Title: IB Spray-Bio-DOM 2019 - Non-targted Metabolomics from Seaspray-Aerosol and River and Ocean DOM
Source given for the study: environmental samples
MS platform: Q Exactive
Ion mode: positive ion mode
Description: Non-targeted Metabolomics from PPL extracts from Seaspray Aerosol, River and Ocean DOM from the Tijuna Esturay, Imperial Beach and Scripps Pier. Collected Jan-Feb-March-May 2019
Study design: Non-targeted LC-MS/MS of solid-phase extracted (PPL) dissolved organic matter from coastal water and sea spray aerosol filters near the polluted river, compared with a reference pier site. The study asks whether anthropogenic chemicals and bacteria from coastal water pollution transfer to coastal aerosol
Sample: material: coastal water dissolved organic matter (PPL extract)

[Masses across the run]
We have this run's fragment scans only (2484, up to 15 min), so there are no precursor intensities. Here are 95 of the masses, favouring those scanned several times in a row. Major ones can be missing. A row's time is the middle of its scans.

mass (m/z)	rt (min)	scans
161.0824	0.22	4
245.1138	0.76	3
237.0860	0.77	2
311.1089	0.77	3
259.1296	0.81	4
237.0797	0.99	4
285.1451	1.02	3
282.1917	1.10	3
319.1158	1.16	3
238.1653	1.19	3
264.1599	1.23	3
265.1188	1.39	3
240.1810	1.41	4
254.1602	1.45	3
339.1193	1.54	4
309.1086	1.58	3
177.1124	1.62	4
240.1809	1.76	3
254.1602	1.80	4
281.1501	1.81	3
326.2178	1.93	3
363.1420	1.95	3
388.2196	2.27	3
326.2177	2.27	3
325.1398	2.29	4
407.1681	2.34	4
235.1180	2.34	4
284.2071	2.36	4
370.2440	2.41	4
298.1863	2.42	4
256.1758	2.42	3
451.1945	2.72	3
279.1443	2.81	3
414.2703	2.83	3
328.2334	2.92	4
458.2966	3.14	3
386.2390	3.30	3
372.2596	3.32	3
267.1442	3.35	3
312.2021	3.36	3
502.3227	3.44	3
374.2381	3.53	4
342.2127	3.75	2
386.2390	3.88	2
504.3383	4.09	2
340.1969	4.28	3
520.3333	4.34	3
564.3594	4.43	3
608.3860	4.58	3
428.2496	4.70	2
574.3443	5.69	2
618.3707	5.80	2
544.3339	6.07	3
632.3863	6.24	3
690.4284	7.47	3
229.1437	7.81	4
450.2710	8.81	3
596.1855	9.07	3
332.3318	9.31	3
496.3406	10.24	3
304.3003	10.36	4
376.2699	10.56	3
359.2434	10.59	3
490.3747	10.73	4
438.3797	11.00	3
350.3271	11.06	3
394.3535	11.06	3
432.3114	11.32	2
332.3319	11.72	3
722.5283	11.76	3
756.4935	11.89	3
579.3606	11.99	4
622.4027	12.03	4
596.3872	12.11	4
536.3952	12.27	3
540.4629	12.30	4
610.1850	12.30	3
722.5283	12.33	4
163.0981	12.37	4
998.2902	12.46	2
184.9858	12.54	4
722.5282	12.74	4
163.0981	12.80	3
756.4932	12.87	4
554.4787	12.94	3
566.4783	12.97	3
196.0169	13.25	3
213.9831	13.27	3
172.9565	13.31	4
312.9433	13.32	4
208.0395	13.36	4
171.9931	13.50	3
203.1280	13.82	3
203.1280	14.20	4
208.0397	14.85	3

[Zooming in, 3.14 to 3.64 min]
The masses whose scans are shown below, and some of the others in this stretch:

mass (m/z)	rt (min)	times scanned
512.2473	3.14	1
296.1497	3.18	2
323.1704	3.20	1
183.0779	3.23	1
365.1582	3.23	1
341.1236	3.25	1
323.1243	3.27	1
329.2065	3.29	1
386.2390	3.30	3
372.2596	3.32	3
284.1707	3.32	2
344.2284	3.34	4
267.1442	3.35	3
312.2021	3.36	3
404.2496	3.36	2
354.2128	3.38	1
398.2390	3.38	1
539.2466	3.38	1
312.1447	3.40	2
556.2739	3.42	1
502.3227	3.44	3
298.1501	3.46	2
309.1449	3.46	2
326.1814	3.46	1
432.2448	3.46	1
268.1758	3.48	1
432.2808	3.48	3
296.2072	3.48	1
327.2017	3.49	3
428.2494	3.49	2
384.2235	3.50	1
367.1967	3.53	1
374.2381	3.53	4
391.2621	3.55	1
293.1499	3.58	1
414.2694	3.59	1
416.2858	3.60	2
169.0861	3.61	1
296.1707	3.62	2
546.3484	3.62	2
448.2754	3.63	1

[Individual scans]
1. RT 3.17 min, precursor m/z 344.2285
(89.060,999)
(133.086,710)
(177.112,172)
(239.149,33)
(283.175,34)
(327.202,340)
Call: [M+NH4]+ of C14H30O8; best candidate, uncertain: heptaethylene glycol, OCCOCCOCCOCCOCCOCCOCCO. Confidence 0.56. Likely class: Organooxygen compounds.
Annotated peaks: 327.202 = C14H31O8+; 177.112 = C8H17O4+; 89.060 = C4H9O2+
Structure candidates for C14H30O8 [M+NH4]+, most likely first: heptaethylene glycol, OCCOCCOCCOCCOCCOCCOCCO: 0.56; not listed: 0.44

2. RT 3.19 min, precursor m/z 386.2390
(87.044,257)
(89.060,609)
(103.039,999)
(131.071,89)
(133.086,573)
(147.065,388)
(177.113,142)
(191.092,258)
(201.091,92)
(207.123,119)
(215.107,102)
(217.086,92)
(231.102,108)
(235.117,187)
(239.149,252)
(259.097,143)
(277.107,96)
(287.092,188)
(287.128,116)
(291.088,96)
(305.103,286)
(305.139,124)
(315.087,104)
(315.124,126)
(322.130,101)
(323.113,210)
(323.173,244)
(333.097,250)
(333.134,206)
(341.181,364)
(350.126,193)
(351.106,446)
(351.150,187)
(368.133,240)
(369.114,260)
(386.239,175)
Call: C16H36NO9+; most likely C16H32O9 as [M+NH4]+. No structure assigned. A better scan would help confirm this. Confidence 0.92.
Annotated peaks: 386.239 = precursor; 341.181 = C14H29O9+; 239.149 = C10H23O6+; 207.123 = C9H19O5+; 201.091 = C13H13O2+; 191.092 = C8H15O5+; 177.113 = C8H17O4+; 147.065 = C6H11O4+; 131.071 = C6H11O3+; 103.039 = C4H7O3+; 89.060 = C4H9O2+; 87.044 = C4H7O2+

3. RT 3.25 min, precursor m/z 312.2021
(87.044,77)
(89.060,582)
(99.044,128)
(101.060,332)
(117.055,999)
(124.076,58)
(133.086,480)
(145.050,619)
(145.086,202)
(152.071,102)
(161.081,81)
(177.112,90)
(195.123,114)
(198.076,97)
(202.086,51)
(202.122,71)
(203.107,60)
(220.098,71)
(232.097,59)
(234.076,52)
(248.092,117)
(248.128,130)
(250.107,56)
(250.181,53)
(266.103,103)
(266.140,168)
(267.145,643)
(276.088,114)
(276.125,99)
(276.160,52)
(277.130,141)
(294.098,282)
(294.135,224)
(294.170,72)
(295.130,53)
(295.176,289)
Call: [M+NH4]+ of C13H26O7; a weak lead is CCOC(=O)CCOCCOCCOCCOCCO or something close to it. Confidence 0.52.
Annotated peaks: 295.176 = C13H27O7+; 267.145 = C11H23O7+; 195.123 = C8H19O5+; 177.112 = C8H17O4+; 161.081 = C7H13O4+; 152.071 = C8H10NO2+; 145.086 = C7H13O3+; 145.050 = C6H9O4+; 117.055 = C5H9O3+; 101.060 = C5H9O2+; 99.044 = C5H7O2+; 89.060 = C4H9O2+; 87.044 = C4H7O2+
Structure candidates for C13H26O7 [M+NH4]+, most likely first: CCOC(=O)CCOCCOCCOCCOCCO: 0.37; not listed: 0.63

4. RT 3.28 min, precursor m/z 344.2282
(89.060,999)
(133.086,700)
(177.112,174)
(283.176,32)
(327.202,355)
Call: [M+NH4]+ of C14H30O8; best candidate, uncertain: heptaethylene glycol, OCCOCCOCCOCCOCCOCCOCCO. Confidence 0.56.
Annotated peaks: 327.202 = C14H31O8+; 177.112 = C8H17O4+; 89.060 = C4H9O2+
Structure candidates for C14H30O8 [M+NH4]+, most likely first: heptaethylene glycol, OCCOCCOCCOCCOCCOCCOCCO: 0.56; not listed: 0.44

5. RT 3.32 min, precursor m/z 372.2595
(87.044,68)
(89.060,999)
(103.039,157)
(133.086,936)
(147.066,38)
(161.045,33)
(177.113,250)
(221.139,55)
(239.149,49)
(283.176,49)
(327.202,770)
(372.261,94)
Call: C16H38NO8+; most likely C16H34O8 as [M+NH4]+. No structure assigned. Confidence 0.87.
Annotated peaks: 372.261 = precursor; 327.202 = C14H31O8+; 283.176 = C12H27O7+; 239.149 = C10H23O6+; 177.113 = C8H17O4+; 103.039 = C4H7O3+; 89.060 = C4H9O2+; 87.044 = C4H7O2+

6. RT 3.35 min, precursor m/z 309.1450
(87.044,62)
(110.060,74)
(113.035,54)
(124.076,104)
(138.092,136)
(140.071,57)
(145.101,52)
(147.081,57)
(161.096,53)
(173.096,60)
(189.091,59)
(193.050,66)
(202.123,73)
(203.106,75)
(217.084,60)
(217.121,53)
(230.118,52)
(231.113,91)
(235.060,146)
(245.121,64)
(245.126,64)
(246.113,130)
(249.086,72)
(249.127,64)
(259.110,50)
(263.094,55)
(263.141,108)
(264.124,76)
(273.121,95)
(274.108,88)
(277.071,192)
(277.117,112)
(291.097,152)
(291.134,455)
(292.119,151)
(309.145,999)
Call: C15H21N2O5+; most likely C15H20N2O5 as [M+H]+. No structure assigned. Confidence 0.80.
Annotated peaks: 309.145 = precursor; 292.119 = C15H18NO5+; 291.134 = C15H19N2O4+; 274.108 = C15H16NO4+; 264.124 = C14H18NO4+; 246.113 = C14H16NO3+; 235.060 = C12H11O5+; 231.113 = C13H15N2O2+; 230.118 = C14H16NO2+; 202.123 = C13H16NO+; 193.050 = C10H9O4+; 189.091 = C12H13O2+; 173.096 = C12H13O+; 161.096 = C11H13O+; 147.081 = C10H11O+; 145.101 = C11H13+; 140.071 = C7H10NO2+; 138.092 = C8H12NO+; 124.076 = C7H10NO+; 113.035 = C4H5N2O2+; 110.060 = C6H8NO+; 87.044 = C4H7O2+

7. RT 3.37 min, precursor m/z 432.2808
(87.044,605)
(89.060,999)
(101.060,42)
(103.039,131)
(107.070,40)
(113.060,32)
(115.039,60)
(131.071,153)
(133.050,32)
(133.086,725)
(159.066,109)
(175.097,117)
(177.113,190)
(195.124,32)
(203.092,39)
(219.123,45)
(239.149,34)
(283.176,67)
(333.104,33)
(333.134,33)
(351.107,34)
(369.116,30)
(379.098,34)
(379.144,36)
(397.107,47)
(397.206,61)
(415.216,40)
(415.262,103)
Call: [M+NH4]+ of C18H38O10; best candidate, uncertain: Nonaethylene glycol, OCCOCCOCCOCCOCCOCCOCCOCCOCCO. Confidence 0.69. Likely class: Organooxygen compounds.
Annotated peaks: 283.176 = C12H27O7+; 219.123 = C10H19O5+; 177.113 = C8H17O4+; 175.097 = C8H15O4+; 159.066 = C7H11O4+; 131.071 = C6H11O3+; 115.039 = C5H7O3+; 103.039 = C4H7O3+; 101.060 = C5H9O2+; 89.060 = C4H9O2+; 87.044 = C4H7O2+
Structure candidates for C18H38O10 [M+NH4]+, most likely first: Nonaethylene glycol, OCCOCCOCCOCCOCCOCCOCCOCCOCCO: 0.69; not listed: 0.31

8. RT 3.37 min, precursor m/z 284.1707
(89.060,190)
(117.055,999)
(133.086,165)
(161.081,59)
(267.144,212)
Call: [M+NH4]+ of C11H22O7; best candidate, uncertain: COC(=O)COCCOCCOCCOCCO. Confidence 0.69.
Annotated peaks: 267.144 = C11H23O7+; 117.055 = C5H9O3+; 89.060 = C4H9O2+
Structure candidates for C11H22O7 [M+NH4]+, most likely first: COC(=O)COCCOCCOCCOCCO: 0.69; not listed: 0.31

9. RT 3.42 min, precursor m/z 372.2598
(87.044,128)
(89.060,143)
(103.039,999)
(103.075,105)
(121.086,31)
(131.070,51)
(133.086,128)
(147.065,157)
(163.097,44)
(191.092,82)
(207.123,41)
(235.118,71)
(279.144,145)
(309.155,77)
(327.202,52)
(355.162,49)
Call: C16H38NO8+; most likely C16H34O8 as [M+NH4]+. No structure assigned. Confidence 0.80.
Annotated peaks: 327.202 = C14H31O8+; 191.092 = C8H15O5+; 163.097 = C7H15O4+; 147.065 = C6H11O4+; 131.070 = C6H11O3+; 103.075 = C5H11O2+; 103.039 = C4H7O3+; 89.060 = C4H9O2+; 87.044 = C4H7O2+
Structure candidates for C16H34O8 [M+NH4]+, most likely first: CCOCCOCCOCCOCCOCCOCCOCCO: 0.13; not listed: 0.87

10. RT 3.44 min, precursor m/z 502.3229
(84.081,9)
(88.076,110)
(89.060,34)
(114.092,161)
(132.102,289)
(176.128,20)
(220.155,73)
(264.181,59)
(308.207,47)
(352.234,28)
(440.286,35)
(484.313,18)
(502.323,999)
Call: Best ion formula, uncertain: C22H48NO11+. Confidence 0.67.
Annotated peaks: 502.323 = precursor; 484.313 = C22H46NO10+; 440.286 = C20H42NO9+; 352.234 = C16H34NO7+; 308.207 = C14H30NO6+; 264.181 = C12H26NO5+; 220.155 = C10H22NO4+; 176.128 = C8H18NO3+; 132.102 = C6H14NO2+; 114.092 = C6H12NO+; 89.060 = C4H9O2+; 88.076 = C4H10NO+

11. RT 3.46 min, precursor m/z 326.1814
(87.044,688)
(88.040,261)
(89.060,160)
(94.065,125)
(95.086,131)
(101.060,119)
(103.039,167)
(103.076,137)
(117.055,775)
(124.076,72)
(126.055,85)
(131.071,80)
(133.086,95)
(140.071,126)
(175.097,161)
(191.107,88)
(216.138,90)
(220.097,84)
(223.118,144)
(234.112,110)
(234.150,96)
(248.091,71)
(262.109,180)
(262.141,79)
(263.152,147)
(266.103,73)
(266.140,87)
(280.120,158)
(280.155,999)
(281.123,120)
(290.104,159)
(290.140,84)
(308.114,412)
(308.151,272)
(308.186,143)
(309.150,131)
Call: Best ion formula, uncertain: C13H28NO8+. A better scan would help confirm this. Confidence 0.77.
Annotated peaks: 281.123 = C11H21O8+; 223.118 = C9H19O6+; 191.107 = C12H15O2+; 175.097 = C8H15O4+; 131.071 = C6H11O3+; 117.055 = C5H9O3+; 103.076 = C5H11O2+; 103.039 = C4H7O3+; 101.060 = C5H9O2+; 95.086 = C7H11+; 89.060 = C4H9O2+; 87.044 = C4H7O2+

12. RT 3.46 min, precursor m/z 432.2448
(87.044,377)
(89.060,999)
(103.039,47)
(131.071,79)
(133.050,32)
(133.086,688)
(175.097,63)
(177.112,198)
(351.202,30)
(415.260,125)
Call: Best ion formula, uncertain: C17H38NO11+. Confidence 0.69.
Annotated peaks: 177.112 = C8H17O4+; 175.097 = C8H15O4+; 131.071 = C6H11O3+; 103.039 = C4H7O3+; 89.060 = C4H9O2+; 87.044 = C4H7O2+
Structure candidates for C17H34O11 [M+NH4]+, most likely first: O=C(O)OCCOCCOCCOCCOCCOCCOCCOCCO: 0.49; not listed: 0.51

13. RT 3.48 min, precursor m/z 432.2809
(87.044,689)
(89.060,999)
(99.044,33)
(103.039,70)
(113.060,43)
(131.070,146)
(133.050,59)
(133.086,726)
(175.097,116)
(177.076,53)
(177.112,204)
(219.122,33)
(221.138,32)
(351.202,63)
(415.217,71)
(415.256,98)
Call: [M+NH4]+ of C18H38O10; best candidate, uncertain: Nonaethylene glycol, OCCOCCOCCOCCOCCOCCOCCOCCOCCO. Confidence 0.69. Likely class: Organooxygen compounds.
Annotated peaks: 351.202 = C16H31O8+; 177.112 = C8H17O4+; 177.076 = C7H13O5+; 175.097 = C8H15O4+; 133.050 = C5H9O4+; 131.070 = C6H11O3+; 113.060 = C6H9O2+; 103.039 = C4H7O3+; 89.060 = C4H9O2+; 87.044 = C4H7O2+
Structure candidates for C18H38O10 [M+NH4]+, most likely first: Nonaethylene glycol, OCCOCCOCCOCCOCCOCCOCCOCCOCCO: 0.69; not listed: 0.31

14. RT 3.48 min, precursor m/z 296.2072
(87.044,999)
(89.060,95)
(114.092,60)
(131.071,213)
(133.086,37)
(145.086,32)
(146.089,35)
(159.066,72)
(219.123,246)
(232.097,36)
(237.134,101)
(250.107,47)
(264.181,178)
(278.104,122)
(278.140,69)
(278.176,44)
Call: Best ion formula, uncertain: C13H30NO6+. Confidence 0.75.
Annotated peaks: 264.181 = C12H26NO5+; 237.134 = C10H21O6+; 219.123 = C10H19O5+; 159.066 = C7H11O4+; 131.071 = C6H11O3+; 89.060 = C4H9O2+; 87.044 = C4H7O2+

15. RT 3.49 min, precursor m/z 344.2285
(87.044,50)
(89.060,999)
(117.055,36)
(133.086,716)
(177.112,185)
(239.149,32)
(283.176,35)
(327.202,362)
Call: [M+NH4]+ of C14H30O8; best candidate, uncertain: heptaethylene glycol, OCCOCCOCCOCCOCCOCCOCCO. Confidence 0.56.
Annotated peaks: 327.202 = C14H31O8+; 177.112 = C8H17O4+; 89.060 = C4H9O2+; 87.044 = C4H7O2+
Structure candidates for C14H30O8 [M+NH4]+, most likely first: heptaethylene glycol, OCCOCCOCCOCCOCCOCCOCCO: 0.56; not listed: 0.44

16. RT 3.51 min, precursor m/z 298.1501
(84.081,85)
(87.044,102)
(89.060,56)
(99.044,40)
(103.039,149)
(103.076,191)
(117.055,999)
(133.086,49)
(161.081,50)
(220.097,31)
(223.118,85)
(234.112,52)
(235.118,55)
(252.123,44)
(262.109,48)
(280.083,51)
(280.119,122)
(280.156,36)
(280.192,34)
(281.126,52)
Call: [M+NH4]+ of C11H20O8; best candidate, uncertain: COC(=O)COCCOCCOCCOCC(=O)O. Confidence 0.54.
Annotated peaks: 235.118 = C10H19O6+; 223.118 = C9H19O6+; 161.081 = C7H13O4+; 117.055 = C5H9O3+; 103.076 = C5H11O2+; 103.039 = C4H7O3+; 89.060 = C4H9O2+; 87.044 = C4H7O2+
Structure candidates for C11H20O8 [M+NH4]+, most likely first: COC(=O)COCCOCCOCCOCC(=O)O: 0.54; not listed: 0.46

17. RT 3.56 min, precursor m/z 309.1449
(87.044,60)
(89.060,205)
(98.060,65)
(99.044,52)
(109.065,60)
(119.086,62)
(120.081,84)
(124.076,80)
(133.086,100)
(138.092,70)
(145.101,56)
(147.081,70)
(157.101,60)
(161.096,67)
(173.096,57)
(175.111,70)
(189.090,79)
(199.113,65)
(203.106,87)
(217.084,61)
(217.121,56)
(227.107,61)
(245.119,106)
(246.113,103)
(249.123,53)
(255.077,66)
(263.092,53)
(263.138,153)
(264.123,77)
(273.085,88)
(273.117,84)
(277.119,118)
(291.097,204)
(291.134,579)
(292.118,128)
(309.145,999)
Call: Best ion formula, uncertain: C15H21N2O5+. Confidence 0.87.
Annotated peaks: 309.145 = precursor; 292.118 = C15H18NO5+; 291.134 = C15H19N2O4+; 277.119 = C14H17N2O4+; 264.123 = C14H18NO4+; 263.092 = C14H15O5+; 246.113 = C14H16NO3+; 203.106 = C13H15O2+; 199.113 = C14H15O+; 189.090 = C12H13O2+; 173.096 = C12H13O+; 161.096 = C11H13O+; 157.101 = C12H13+; 147.081 = C10H11O+; 145.101 = C11H13+; 138.092 = C8H12NO+; 124.076 = C7H10NO+; 120.081 = C8H10N+; 119.086 = C9H11+; 109.065 = C7H9O+; 99.044 = C5H7O2+; 98.060 = C5H8NO+; 89.060 = C4H9O2+; 87.044 = C4H7O2+

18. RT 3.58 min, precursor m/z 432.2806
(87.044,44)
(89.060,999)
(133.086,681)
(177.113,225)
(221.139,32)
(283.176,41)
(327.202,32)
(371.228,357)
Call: Likely Nonaethylene glycol, OCCOCCOCCOCCOCCOCCOCCOCCOCCO (C18H38O10, [M+NH4]+). Confidence 0.71.
Annotated peaks: 371.228 = C16H35O9+ (piece *OCCOCCOCCOCCOCCOCCOCCOCCO); 283.176 = C12H27O7+ (piece *OCCOCCOCCOCCOCCOCCO); 177.113 = C8H17O4+ (piece *CCOCCOCCOCCO); 89.060 = C4H9O2+ (piece *CCOCCO); 87.044 = C4H7O2+
Structure candidates for C18H38O10 [M+NH4]+, most likely first: Nonaethylene glycol, OCCOCCOCCOCCOCCOCCOCCOCCOCCO: 0.71; not listed: 0.29

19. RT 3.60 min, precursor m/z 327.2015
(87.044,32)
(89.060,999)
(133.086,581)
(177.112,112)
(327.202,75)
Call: [M+H]+ of C14H30O8; a weak lead is heptaethylene glycol, OCCOCCOCCOCCOCCOCCOCCO or something close to it. Confidence 0.70.
Annotated peaks: 327.202 = precursor; 177.112 = C8H17O4+; 89.060 = C4H9O2+
Structure candidates for C14H30O8 [M+H]+, most likely first: heptaethylene glycol, OCCOCCOCCOCCOCCOCCOCCO: 0.14; not listed: 0.86

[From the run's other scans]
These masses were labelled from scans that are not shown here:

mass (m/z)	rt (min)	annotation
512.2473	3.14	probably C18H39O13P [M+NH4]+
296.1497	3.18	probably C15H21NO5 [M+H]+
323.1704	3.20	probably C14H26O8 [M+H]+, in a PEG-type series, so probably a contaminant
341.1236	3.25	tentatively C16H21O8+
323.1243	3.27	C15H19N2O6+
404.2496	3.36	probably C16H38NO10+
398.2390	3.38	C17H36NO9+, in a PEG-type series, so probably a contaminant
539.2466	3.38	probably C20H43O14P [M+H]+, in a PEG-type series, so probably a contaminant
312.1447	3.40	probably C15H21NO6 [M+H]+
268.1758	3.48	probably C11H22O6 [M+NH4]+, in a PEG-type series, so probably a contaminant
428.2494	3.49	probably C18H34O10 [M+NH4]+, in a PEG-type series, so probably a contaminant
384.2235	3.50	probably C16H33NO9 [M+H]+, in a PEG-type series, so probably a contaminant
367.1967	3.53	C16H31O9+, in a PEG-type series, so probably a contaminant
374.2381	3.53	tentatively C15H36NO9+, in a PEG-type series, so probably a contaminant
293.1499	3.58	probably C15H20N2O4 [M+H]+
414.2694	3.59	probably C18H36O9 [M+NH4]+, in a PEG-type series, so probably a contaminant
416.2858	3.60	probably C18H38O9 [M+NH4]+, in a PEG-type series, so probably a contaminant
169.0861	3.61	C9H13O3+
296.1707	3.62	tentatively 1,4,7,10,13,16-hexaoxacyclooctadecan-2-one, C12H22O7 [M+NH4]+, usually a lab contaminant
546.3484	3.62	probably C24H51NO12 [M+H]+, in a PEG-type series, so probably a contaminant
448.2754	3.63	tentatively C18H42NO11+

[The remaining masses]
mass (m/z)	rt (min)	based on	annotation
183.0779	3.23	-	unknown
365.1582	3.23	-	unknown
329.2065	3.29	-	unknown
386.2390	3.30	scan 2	probably C16H32O9 [M+NH4]+, in a PEG-type series, so probably a contaminant
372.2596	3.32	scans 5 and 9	probably C16H34O8 [M+NH4]+, in a PEG-type series, so probably a contaminant
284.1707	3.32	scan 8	tentatively COC(=O)COCCOCCOCCOCCO, C11H22O7 [M+NH4]+, usually a lab contaminant
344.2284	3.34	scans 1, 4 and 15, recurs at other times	tentatively heptaethylene glycol, C14H30O8 [M+NH4]+, usually a lab contaminant (perhaps background, or a peak's tail)
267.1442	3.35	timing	probably [M+H]+ of the molecule that gives 284.1707 (tentatively COC(=O)COCCOCCOCCOCCO), usually a lab contaminant
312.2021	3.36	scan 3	tentatively CCOC(=O)CCOCCOCCOCCOCCO or an isomer, C13H26O7 [M+NH4]+, usually a lab contaminant
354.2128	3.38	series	probably a PEG-type polymer or detergent, one of a series 44.026 Da apart in neutral mass
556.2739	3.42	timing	probably [M+NH4]+ of the molecule that gives 539.2466 (C20H43O14P), in a PEG-type series, so probably a contaminant
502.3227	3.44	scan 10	tentatively C22H48NO11+, in a PEG-type series, so probably a contaminant
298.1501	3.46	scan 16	tentatively COC(=O)COCCOCCOCCOCC(=O)O, C11H20O8 [M+NH4]+, usually a lab contaminant
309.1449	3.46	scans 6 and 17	probably C15H20N2O5 [M+H]+
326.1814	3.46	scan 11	tentatively C13H28NO8+
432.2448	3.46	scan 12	tentatively C17H38NO11+
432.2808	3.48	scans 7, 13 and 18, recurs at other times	likely Nonaethylene glycol, C18H38O10 [M+NH4]+, usually a lab contaminant (perhaps background, or a peak's tail)
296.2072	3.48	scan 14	tentatively C13H30NO6+
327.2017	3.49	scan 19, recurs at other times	tentatively heptaethylene glycol or an isomer, C14H30O8 [M+H]+, usually a lab contaminant (perhaps background, or a peak's tail)
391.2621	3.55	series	probably a PEG-type polymer or detergent, one of a series 44.026 Da apart in neutral mass

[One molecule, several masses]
- At 3.32 min, 2 masses probably come from one molecule, tentatively COC(=O)COCCOCCOCCOCCO (C11H22O7), usually a lab contaminant: 284.1707 [M+NH4]+ and 267.1442 [M+H]+.
- At 3.38 min, 2 masses probably come from one molecule, C20H43O14P, in a PEG-type series, so probably a contaminant: 539.2466 [M+H]+ and 556.2739 [M+NH4]+.